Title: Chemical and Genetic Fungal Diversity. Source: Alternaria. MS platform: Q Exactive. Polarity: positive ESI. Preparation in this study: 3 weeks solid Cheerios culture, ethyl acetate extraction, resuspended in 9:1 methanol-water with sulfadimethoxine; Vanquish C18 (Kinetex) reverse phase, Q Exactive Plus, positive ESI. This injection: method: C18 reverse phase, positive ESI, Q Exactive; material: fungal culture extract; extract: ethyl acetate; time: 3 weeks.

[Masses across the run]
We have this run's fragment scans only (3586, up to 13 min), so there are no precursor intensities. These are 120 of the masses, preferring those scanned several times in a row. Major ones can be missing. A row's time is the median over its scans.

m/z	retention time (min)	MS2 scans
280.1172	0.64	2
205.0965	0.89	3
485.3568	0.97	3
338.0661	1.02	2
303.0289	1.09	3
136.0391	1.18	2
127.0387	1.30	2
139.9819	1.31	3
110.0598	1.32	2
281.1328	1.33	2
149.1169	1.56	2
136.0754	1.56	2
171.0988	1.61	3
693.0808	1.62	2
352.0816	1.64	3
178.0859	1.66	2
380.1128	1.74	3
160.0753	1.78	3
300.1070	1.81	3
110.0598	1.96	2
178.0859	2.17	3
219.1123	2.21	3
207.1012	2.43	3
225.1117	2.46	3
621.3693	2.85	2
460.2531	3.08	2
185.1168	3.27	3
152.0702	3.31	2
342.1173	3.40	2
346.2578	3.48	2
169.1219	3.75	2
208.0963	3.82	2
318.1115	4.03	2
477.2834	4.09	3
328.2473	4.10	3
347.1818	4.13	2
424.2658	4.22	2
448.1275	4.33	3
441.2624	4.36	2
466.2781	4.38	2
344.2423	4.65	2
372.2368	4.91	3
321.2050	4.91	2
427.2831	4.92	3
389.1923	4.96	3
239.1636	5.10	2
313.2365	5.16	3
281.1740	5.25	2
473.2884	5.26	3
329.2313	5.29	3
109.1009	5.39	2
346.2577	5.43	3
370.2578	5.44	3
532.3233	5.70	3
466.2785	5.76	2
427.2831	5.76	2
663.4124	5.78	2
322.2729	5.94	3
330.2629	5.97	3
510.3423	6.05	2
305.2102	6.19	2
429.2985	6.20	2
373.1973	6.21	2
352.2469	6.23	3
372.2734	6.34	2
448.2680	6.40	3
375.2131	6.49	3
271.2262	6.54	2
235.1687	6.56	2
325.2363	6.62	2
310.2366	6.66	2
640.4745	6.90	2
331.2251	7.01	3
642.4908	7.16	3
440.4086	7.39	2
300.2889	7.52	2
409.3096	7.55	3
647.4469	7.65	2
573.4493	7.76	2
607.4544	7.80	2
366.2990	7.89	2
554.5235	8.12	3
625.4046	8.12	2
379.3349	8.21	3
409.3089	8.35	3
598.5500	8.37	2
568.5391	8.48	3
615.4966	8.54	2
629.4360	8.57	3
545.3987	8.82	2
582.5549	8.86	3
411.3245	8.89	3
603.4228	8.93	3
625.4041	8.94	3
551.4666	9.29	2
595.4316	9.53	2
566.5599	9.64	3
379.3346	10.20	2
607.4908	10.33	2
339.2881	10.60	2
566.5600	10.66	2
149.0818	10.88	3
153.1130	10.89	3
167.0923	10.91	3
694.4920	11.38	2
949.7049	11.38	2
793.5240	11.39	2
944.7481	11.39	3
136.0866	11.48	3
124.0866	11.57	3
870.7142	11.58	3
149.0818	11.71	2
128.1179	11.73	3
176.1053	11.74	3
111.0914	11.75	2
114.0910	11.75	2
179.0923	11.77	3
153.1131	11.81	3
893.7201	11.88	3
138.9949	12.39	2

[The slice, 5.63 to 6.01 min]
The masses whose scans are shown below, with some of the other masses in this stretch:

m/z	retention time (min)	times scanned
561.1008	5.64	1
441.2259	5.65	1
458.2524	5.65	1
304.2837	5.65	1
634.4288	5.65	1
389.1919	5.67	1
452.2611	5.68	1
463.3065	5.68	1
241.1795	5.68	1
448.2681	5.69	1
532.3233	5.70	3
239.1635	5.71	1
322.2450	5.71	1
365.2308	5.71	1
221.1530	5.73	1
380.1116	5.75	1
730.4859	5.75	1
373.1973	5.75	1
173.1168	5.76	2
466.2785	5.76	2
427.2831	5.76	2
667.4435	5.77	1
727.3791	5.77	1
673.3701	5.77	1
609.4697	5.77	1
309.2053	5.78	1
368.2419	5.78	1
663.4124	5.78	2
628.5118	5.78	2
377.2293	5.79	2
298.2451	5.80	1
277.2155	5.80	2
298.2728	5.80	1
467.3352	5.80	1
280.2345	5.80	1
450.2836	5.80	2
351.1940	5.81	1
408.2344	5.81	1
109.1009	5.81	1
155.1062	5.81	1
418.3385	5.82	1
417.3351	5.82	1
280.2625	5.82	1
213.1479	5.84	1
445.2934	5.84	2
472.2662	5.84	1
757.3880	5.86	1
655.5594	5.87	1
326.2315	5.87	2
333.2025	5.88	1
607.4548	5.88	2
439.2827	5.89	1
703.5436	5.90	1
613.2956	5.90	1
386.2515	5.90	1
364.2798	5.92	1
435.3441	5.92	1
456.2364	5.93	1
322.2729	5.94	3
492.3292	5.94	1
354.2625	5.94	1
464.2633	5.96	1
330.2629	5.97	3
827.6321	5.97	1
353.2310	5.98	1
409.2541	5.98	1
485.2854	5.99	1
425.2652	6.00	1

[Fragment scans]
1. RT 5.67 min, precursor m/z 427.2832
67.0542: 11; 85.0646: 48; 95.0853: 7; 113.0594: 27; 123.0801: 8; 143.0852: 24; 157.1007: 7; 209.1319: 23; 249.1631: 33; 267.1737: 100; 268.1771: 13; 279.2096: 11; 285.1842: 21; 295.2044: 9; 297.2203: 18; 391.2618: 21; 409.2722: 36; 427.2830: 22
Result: Composition C27H39O4+; not identified further. Confidence 0.99. Likely class: Steroids and steroid derivatives.
Peak formulas, by exact mass: 67.0542: C5H7+; 85.0646: C5H9O+; 95.0853: C7H11+; 113.0594: C6H9O2+; 123.0801: C8H11O+; 143.0852: C11H11+; 157.1007: C12H13+; 209.1319: C16H17+; 249.1631: C19H21+; 267.1737: C19H23O+; 279.2096: C21H27+; 285.1842: C19H25O2+; 295.2044: C21H27O+; 297.2203: C21H29O+; 391.2618: C27H35O2+ (loss of 2 H2O); 409.2722: C27H37O3+ (loss of H2O); 427.2830: precursor

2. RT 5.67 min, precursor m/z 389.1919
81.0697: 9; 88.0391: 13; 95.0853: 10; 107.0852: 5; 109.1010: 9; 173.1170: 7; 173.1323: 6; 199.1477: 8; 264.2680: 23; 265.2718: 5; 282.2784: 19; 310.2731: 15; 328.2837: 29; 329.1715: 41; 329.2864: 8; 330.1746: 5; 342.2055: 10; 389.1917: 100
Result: Tentative composition C20H30NaO6+.

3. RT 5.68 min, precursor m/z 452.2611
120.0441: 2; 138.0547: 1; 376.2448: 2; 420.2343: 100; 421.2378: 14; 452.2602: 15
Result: Tentative composition C22H39NNaO7+. Confidence 0.68.
Peak formulas, by exact mass: 420.2343: C21H35NNaO6+ (loss of CH4O); 452.2602: precursor

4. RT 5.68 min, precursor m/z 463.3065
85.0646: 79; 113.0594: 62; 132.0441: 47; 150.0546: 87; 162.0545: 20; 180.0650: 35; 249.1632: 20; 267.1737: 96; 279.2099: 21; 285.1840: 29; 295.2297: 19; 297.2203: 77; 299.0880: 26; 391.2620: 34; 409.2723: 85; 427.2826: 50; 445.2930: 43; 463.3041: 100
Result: Ranked ion formulas (unconfirmed): C26H44N2O3P+, score 0.13. By mass alone: 113.0594 C6H9O2+, 85.0646 C5H9O+.

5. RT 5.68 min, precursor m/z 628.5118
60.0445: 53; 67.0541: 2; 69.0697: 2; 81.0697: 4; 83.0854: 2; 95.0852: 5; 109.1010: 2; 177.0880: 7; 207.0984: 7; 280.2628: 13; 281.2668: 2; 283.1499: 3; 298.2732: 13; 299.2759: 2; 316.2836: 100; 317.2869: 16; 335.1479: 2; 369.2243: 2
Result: Tentative composition C36H70NO7+. Confidence 0.78.
Peak formulas, by exact mass: 60.0445: C2H6NO+; 95.0852: C7H11+; 280.2628: C18H34NO+; 298.2732: C18H36NO2+; 316.2836: C18H38NO3+

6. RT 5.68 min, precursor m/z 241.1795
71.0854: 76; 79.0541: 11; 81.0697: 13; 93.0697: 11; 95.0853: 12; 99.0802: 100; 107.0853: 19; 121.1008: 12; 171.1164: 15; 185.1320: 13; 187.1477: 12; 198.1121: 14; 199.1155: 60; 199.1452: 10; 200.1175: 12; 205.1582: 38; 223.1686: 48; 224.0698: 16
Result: Tentatively the lipid FA 14:2;O (C14H24O3, [M+H]+). Confidence 0.55.
Peak formulas, by exact mass: 71.0854: C5H11+; 79.0541: C6H7+; 81.0697: C6H9+; 93.0697: C7H9+; 95.0853: C7H11+; 99.0802: C6H11O+; 107.0853: C8H11+; 171.1164: C13H15+; 187.1477: C14H19+ (loss of 3 H2O); 205.1582: C14H21O+ (loss of 2 H2O); 223.1686: C14H23O2+ (loss of H2O)

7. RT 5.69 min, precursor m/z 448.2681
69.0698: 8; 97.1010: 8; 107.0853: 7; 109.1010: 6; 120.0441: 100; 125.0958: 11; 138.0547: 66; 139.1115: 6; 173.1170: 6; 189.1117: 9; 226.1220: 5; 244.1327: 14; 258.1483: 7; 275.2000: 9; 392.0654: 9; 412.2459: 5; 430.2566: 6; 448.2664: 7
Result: Composition C25H38NO6+; not identified further. Confidence 0.99.
Peak formulas, by exact mass: 69.0698: C5H9+; 97.1010: C7H13+; 107.0853: C8H11+; 109.1010: C8H13+; 120.0441: C7H6NO+; 125.0958: C8H13O+; 138.0547: C7H8NO2+; 139.1115: C9H15O+; 173.1170: C9H17O3+; 189.1117: C9H17O4+; 226.1220: C15H16NO+; 244.1327: C15H18NO2+; 258.1483: C16H20NO2+; 275.2000: C18H27O2+; 412.2459: C25H34NO4+ (loss of 2 H2O); 430.2566: C25H36NO5+ (loss of H2O); 448.2664: precursor

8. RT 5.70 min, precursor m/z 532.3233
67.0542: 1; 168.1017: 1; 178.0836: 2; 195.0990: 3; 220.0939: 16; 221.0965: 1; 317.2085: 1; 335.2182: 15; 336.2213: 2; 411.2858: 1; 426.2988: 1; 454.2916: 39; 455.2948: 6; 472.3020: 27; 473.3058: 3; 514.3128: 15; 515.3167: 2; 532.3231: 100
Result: C28H47NNaO7+; most likely C28H47NO7 as [M+Na]+. No structure assigned. Confidence 0.97.
Peak formulas, by exact mass: 178.0836: C8H13NNaO2+; 195.0990: C9H16NaO3+; 220.0939: C10H15NNaO3+; 335.2182: C18H32NaO4+; 454.2916: C26H41NNaO4+ (loss of C2H6O3); 472.3020: C26H43NNaO5+ (loss of C2H4O2); 514.3128: C28H45NNaO6+ (loss of H2O); 532.3231: precursor

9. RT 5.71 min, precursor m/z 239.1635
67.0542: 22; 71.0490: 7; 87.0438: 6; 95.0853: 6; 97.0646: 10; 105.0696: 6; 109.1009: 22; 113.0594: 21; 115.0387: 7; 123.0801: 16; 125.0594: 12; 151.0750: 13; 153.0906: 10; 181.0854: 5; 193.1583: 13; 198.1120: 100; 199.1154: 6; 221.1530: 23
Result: Tentative composition C14H23O3+. Confidence 0.81.
Peak formulas, by exact mass: 67.0542: C5H7+; 71.0490: C4H7O+; 87.0438: C4H7O2+; 95.0853: C7H11+; 97.0646: C6H9O+; 105.0696: C8H9+; 109.1009: C8H13+; 113.0594: C6H9O2+; 115.0387: C5H7O3+; 123.0801: C8H11O+; 125.0594: C7H9O2+; 151.0750: C9H11O2+ (loss of C5H12O); 153.0906: C9H13O2+ (loss of C5H10O); 181.0854: C10H13O3+ (loss of C4H10); 193.1583: C13H21O+ (loss of CH2O2); 221.1530: C14H21O2+ (loss of H2O)

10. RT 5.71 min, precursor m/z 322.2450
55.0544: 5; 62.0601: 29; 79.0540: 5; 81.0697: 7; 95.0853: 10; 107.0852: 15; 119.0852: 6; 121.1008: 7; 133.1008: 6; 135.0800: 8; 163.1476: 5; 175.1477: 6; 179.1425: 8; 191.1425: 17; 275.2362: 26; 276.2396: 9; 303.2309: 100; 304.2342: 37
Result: C20H33O3+; most likely C20H32O3 as [M+H]+. No structure assigned. What was isolated is the M+1 isotope of that ion. Confidence 0.84.

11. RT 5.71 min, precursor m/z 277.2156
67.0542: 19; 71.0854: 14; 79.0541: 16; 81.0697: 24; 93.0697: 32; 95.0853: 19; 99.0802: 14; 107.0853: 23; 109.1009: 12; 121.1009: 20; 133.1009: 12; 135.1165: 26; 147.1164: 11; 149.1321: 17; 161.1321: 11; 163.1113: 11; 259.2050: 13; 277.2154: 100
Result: Composition C18H29O2+; not identified further. Confidence 1.00.
Peak formulas, by exact mass: 67.0542: C5H7+; 71.0854: C5H11+; 79.0541: C6H7+; 81.0697: C6H9+; 93.0697: C7H9+; 95.0853: C7H11+; 99.0802: C6H11O+; 107.0853: C8H11+; 109.1009: C8H13+; 135.1165: C10H15+; 147.1164: C11H15+; 149.1321: C11H17+; 161.1321: C12H17+; 163.1113: C11H15O+; 259.2050: C18H27O+ (loss of H2O); 277.2154: precursor

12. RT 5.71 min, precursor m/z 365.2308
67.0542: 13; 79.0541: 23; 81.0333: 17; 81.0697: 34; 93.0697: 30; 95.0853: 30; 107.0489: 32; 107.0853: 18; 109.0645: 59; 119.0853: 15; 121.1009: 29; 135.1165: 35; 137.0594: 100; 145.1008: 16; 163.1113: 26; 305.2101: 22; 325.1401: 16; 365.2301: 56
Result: Composition C21H33O5+; not identified further. Confidence 0.98.
Peak formulas, by exact mass: 67.0542: C5H7+; 79.0541: C6H7+; 81.0333: C5H5O+; 81.0697: C6H9+; 93.0697: C7H9+; 95.0853: C7H11+; 107.0489: C7H7O+; 107.0853: C8H11+; 109.0645: C7H9O+; 119.0853: C9H11+; 135.1165: C10H15+; 137.0594: C8H9O2+; 145.1008: C11H13+; 163.1113: C11H15O+; 305.2101: C19H29O3+ (loss of C2H4O2); 365.2301: precursor

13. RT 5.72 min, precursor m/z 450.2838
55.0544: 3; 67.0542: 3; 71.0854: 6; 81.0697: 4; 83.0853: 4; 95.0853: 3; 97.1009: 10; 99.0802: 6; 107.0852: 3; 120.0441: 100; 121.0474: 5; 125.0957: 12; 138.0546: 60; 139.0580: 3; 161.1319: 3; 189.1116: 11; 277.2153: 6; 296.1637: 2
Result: C25H40NO6+; most likely C25H39NO6 as [M+H]+. No structure assigned. Confidence 0.95.
Peak formulas, by exact mass: 71.0854: C5H11+; 97.1009: C7H13+; 99.0802: C6H11O+; 120.0441: C7H6NO+; 125.0957: C8H13O+; 138.0546: C7H8NO2+; 189.1116: C9H17O4+; 277.2153: C18H29O2+

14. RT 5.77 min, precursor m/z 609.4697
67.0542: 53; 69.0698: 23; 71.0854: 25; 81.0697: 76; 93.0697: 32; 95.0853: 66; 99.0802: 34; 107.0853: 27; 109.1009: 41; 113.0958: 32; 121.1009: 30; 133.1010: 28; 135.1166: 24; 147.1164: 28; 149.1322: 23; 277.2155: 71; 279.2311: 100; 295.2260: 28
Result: Ranked ion formulas (unconfirmed): C36H65O7+, score 0.62. Top candidate: [M+H]+ of C36H64O7. If C36H65O7+: fragments: 295.2260 C18H31O3+, 279.2311 C18H31O2+, 277.2155 C18H29O2+, 149.1322 C11H17+, 147.1164 C11H15+, 135.1166 C10H15+, 113.0958 C7H13O+, 109.1009 C8H13+, 107.0853 C8H11+, 99.0802 C6H11O+, 95.0853 C7H11+, 93.0697 C7H9+, 81.0697 C6H9+, 71.0854 C5H11+, 69.0698 C5H9+, 67.0542 C5H7+.

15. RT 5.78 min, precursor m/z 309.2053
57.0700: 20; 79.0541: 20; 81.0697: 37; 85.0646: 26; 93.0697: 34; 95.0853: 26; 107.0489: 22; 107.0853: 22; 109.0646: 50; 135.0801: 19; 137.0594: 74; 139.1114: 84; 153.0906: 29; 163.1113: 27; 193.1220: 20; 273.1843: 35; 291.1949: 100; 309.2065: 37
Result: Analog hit: FA 18:2;O3 | [M+H-2H2O]+ | delta +15.9949 | +O. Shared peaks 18, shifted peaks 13. Ion formula C18H29O4+. The formula is firmer than the structure.
Peak formulas, by exact mass: 79.0541: C6H7+; 81.0697: C6H9+; 85.0646: C5H9O+; 93.0697: C7H9+; 95.0853: C7H11+; 107.0489: C7H7O+; 107.0853: C8H11+; 109.0646: C7H9O+; 135.0801: C9H11O+; 137.0594: C8H9O2+; 139.1114: C9H15O+; 153.0906: C9H13O2+; 163.1113: C11H15O+; 273.1843: C18H25O2+ (loss of 2 H2O); 291.1949: C18H27O3+ (loss of H2O); 309.2065: precursor

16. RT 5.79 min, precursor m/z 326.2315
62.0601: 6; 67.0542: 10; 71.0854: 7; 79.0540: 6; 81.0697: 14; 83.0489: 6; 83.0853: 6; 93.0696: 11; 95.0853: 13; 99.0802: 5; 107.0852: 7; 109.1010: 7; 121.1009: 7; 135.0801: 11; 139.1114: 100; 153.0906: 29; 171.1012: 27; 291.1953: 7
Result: C18H32NO4+; most likely C18H28O4 as [M+NH4]+. No structure assigned. Confidence 0.97.
Peak formulas, by exact mass: 67.0542: C5H7+; 71.0854: C5H11+; 79.0540: C6H7+; 81.0697: C6H9+; 83.0489: C5H7O+; 83.0853: C6H11+; 93.0696: C7H9+; 95.0853: C7H11+; 99.0802: C6H11O+; 107.0852: C8H11+; 109.1010: C8H13+; 135.0801: C9H11O+; 139.1114: C9H15O+; 153.0906: C9H13O2+; 171.1012: C9H15O3+; 291.1953: C18H27O3+ (loss of H2O + NH3)

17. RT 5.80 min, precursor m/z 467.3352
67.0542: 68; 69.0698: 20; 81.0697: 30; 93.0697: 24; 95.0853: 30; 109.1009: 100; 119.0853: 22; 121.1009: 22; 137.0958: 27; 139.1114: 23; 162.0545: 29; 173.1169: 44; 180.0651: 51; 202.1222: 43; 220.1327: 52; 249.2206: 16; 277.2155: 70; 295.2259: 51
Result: C27H47O6+; most likely C27H46O6 as [M+H]+. No structure assigned. A better scan would help confirm this. Confidence 0.77.
Peak formulas, by exact mass: 67.0542: C5H7+; 69.0698: C5H9+; 81.0697: C6H9+; 93.0697: C7H9+; 95.0853: C7H11+; 109.1009: C8H13+; 119.0853: C9H11+; 137.0958: C9H13O+; 139.1114: C9H15O+; 173.1169: C9H17O3+; 249.2206: C17H29O+; 277.2155: C18H29O2+; 295.2259: C18H31O3+

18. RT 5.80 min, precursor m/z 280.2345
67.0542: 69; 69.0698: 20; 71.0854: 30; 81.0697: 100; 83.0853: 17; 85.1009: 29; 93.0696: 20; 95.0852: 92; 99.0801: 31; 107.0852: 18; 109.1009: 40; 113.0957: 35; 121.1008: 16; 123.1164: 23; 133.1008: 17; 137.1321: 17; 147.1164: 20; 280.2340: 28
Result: Composition C18H31O2+; not identified further. Confidence 0.97. Likely class: Fatty Acyls. What was isolated is the M+1 isotope of that ion.

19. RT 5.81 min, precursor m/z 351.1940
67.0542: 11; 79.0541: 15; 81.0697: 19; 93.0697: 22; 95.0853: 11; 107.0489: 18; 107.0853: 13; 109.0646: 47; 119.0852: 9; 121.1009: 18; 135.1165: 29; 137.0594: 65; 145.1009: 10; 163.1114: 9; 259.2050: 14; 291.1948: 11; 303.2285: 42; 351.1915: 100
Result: By mass alone: 163.1114 C11H15O+, 145.1009 C11H13+, 137.0594 C8H9O2+, 135.1165 C10H15+, 119.0852 C9H11+, 109.0646 C7H9O+, 107.0853 C8H11+, 107.0489 C7H7O+, 95.0853 C7H11+, 93.0697 C7H9+, 81.0697 C6H9+, 79.0541 C6H7+, 67.0542 C5H7+.

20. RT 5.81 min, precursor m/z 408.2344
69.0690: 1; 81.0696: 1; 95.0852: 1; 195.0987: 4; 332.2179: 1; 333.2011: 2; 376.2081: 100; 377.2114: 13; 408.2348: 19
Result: C20H35NNaO6+; most likely C20H35NO6 as [M+Na]+. No structure assigned. Confidence 0.76.
Peak formulas, by exact mass: 195.0987: C9H16NaO3+; 376.2081: C19H31NNaO5+ (loss of CH4O); 408.2348: precursor

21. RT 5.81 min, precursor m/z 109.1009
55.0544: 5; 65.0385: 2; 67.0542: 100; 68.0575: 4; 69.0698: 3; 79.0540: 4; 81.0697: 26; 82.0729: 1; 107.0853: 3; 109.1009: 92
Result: Composition C8H13+; not identified further. Confidence 1.00.
Peak formulas, by exact mass: 55.0544: C4H7+ (loss of C4H6); 67.0542: C5H7+ (loss of C3H6); 81.0697: C6H9+ (loss of C2H4); 109.1009: precursor

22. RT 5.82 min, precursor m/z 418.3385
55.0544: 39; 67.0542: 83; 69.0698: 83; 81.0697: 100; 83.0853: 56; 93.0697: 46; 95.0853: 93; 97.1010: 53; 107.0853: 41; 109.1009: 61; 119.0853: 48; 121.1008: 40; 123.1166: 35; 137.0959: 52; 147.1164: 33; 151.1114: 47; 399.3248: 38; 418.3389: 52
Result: Composition C27H45O3+; not identified further. What was isolated is the M+1 isotope of that ion. Confidence 0.98.

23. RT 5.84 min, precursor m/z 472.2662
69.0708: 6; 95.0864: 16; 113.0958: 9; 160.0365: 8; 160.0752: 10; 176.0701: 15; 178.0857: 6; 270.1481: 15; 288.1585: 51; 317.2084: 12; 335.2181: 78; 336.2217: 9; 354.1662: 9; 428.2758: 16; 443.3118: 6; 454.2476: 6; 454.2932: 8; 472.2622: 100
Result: Comes out with scan 13, and the two masses fit one molecule, C25H39NO6, as [M+H]+ there and [M+Na]+ here. From this scan alone: Losses from the precursor: CO2 to 428.2758. By mass alone: 113.0958 C7H13O+.

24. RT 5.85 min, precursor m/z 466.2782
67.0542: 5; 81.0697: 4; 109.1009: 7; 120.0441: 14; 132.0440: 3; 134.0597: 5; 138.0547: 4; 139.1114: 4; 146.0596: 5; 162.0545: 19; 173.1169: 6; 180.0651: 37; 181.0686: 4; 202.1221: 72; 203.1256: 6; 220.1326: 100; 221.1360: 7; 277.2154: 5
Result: C25H40NO7+; most likely C25H39NO7 as [M+H]+. No structure assigned. Confidence 0.77.
Peak formulas, by exact mass: 67.0542: C5H7+; 109.1009: C8H13+; 120.0441: C7H6NO+; 134.0597: C8H8NO+; 138.0547: C7H8NO2+; 146.0596: C9H8NO+; 162.0545: C9H8NO2+; 173.1169: C9H17O3+; 180.0651: C9H10NO3+; 202.1221: C13H16NO+; 220.1326: C13H18NO2+; 277.2154: C18H29O2+

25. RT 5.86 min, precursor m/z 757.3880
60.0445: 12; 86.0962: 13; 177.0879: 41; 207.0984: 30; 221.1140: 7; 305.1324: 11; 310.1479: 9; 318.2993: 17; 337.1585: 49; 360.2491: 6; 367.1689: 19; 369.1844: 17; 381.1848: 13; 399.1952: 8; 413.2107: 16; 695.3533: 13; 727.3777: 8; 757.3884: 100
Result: Losses from the precursor: CH2O to 727.3777. By mass alone: 86.0962 C5H12N+, 60.0445 C2H6NO+.

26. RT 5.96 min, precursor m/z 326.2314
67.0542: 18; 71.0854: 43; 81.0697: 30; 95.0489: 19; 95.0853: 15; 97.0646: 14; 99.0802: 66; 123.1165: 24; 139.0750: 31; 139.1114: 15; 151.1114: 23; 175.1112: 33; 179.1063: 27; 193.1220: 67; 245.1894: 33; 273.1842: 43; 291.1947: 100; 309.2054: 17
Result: Composition C18H32NO4+; not identified further. Confidence 1.00.
Peak formulas, by exact mass: 67.0542: C5H7+; 71.0854: C5H11+; 81.0697: C6H9+; 95.0489: C6H7O+; 95.0853: C7H11+; 97.0646: C6H9O+; 99.0802: C6H11O+; 123.1165: C9H15+; 139.0750: C8H11O2+; 139.1114: C9H15O+; 151.1114: C10H15O+; 175.1112: C12H15O+; 179.1063: C11H15O2+; 193.1220: C12H17O2+; 245.1894: C17H25O+; 273.1842: C18H25O2+ (loss of 2 H2O + NH3); 291.1947: C18H27O3+ (loss of H2O + NH3); 309.2054: C18H29O4+ (loss of NH3)

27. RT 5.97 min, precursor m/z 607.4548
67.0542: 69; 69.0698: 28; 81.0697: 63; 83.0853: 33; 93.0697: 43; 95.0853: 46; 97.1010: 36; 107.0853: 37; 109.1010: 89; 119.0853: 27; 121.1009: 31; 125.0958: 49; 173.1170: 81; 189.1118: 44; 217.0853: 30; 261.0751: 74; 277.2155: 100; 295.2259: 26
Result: Tentative composition C36H63O7+. Another ion of the same compound would help confirm this. Confidence 0.80.
Peak formulas, by exact mass: 67.0542: C5H7+; 69.0698: C5H9+; 81.0697: C6H9+; 83.0853: C6H11+; 93.0697: C7H9+; 95.0853: C7H11+; 97.1010: C7H13+; 107.0853: C8H11+; 109.1010: C8H13+; 119.0853: C9H11+; 125.0958: C8H13O+; 173.1170: C9H17O3+; 189.1118: C9H17O4+; 217.0853: C13H13O3+; 261.0751: C14H13O5+; 277.2155: C18H29O2+; 295.2259: C18H31O3+

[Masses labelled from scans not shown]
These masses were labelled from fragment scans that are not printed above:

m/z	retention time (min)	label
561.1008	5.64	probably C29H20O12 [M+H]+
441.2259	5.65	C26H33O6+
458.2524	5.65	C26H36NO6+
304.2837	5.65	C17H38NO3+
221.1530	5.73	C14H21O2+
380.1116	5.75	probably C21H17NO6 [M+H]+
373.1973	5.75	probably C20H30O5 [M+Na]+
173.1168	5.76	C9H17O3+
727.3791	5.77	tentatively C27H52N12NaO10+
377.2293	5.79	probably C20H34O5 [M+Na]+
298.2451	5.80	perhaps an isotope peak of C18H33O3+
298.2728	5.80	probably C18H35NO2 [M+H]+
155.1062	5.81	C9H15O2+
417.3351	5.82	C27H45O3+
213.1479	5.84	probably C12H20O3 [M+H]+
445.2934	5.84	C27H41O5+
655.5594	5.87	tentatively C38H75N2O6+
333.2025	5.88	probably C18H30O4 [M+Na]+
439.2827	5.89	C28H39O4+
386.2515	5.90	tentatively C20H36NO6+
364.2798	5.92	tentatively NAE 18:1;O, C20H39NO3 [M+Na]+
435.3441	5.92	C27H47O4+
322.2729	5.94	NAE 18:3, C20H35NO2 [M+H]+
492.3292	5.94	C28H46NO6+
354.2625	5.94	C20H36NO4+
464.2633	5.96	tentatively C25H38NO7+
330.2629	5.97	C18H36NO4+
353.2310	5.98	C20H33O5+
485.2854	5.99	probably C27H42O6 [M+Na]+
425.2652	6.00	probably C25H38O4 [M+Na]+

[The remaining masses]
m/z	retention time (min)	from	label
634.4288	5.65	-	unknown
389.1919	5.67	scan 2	tentatively C20H30NaO6+
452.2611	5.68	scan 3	tentatively C22H39NNaO7+
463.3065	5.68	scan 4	unknown
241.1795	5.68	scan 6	tentatively FA 14:2;O, C14H24O3 [M+H]+
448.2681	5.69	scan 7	C25H38NO6+
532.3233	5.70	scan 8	probably C28H47NO7 [M+Na]+
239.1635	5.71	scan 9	tentatively C14H23O3+
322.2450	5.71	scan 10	perhaps an isotope peak of C20H33O3+
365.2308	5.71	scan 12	C21H33O5+
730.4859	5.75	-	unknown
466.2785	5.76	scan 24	probably C25H39NO7 [M+H]+
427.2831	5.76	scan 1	C27H39O4+
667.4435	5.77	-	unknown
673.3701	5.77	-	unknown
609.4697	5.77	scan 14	unknown
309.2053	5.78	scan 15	C18H29O4+
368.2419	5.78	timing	probably [M+NH4]+ of the molecule that gives 373.1973 (C20H30O5)
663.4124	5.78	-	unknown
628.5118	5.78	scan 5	tentatively C36H70NO7+
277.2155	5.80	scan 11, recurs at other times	C18H29O2+ (perhaps background, or a peak's tail)
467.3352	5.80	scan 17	probably C27H46O6 [M+H]+
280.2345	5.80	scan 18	perhaps an isotope peak of C18H31O2+
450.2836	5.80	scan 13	probably C25H39NO6 [M+H]+
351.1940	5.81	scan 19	unknown
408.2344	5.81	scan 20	probably C20H35NO6 [M+Na]+
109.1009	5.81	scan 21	C8H13+
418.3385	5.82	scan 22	perhaps an isotope peak of C27H45O3+
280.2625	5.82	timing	probably [M+H-H2O]+ of the molecule that gives 298.2728 (C18H35NO2)
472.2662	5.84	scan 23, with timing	probably [M+Na]+ of the molecule that gives 450.2836 (C25H39NO6)
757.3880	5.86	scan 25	unknown
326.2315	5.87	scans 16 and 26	probably C18H28O4 [M+NH4]+
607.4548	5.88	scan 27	tentatively C36H63O7+
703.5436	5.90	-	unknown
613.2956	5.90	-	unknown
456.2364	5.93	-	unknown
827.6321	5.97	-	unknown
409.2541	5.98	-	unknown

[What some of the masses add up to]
- At 5.75 min, 2 masses probably come from one molecule, C20H30O5: 373.1973 [M+Na]+ and 368.2419 [M+NH4]+.
- At 5.80 min, 2 masses probably come from one molecule, C18H35NO2: 298.2728 [M+H]+ and 280.2625 [M+H-H2O]+.
- At 5.80 min, 2 masses probably come from one molecule, C25H39NO6: 450.2836 [M+H]+ and 472.2662 [M+Na]+.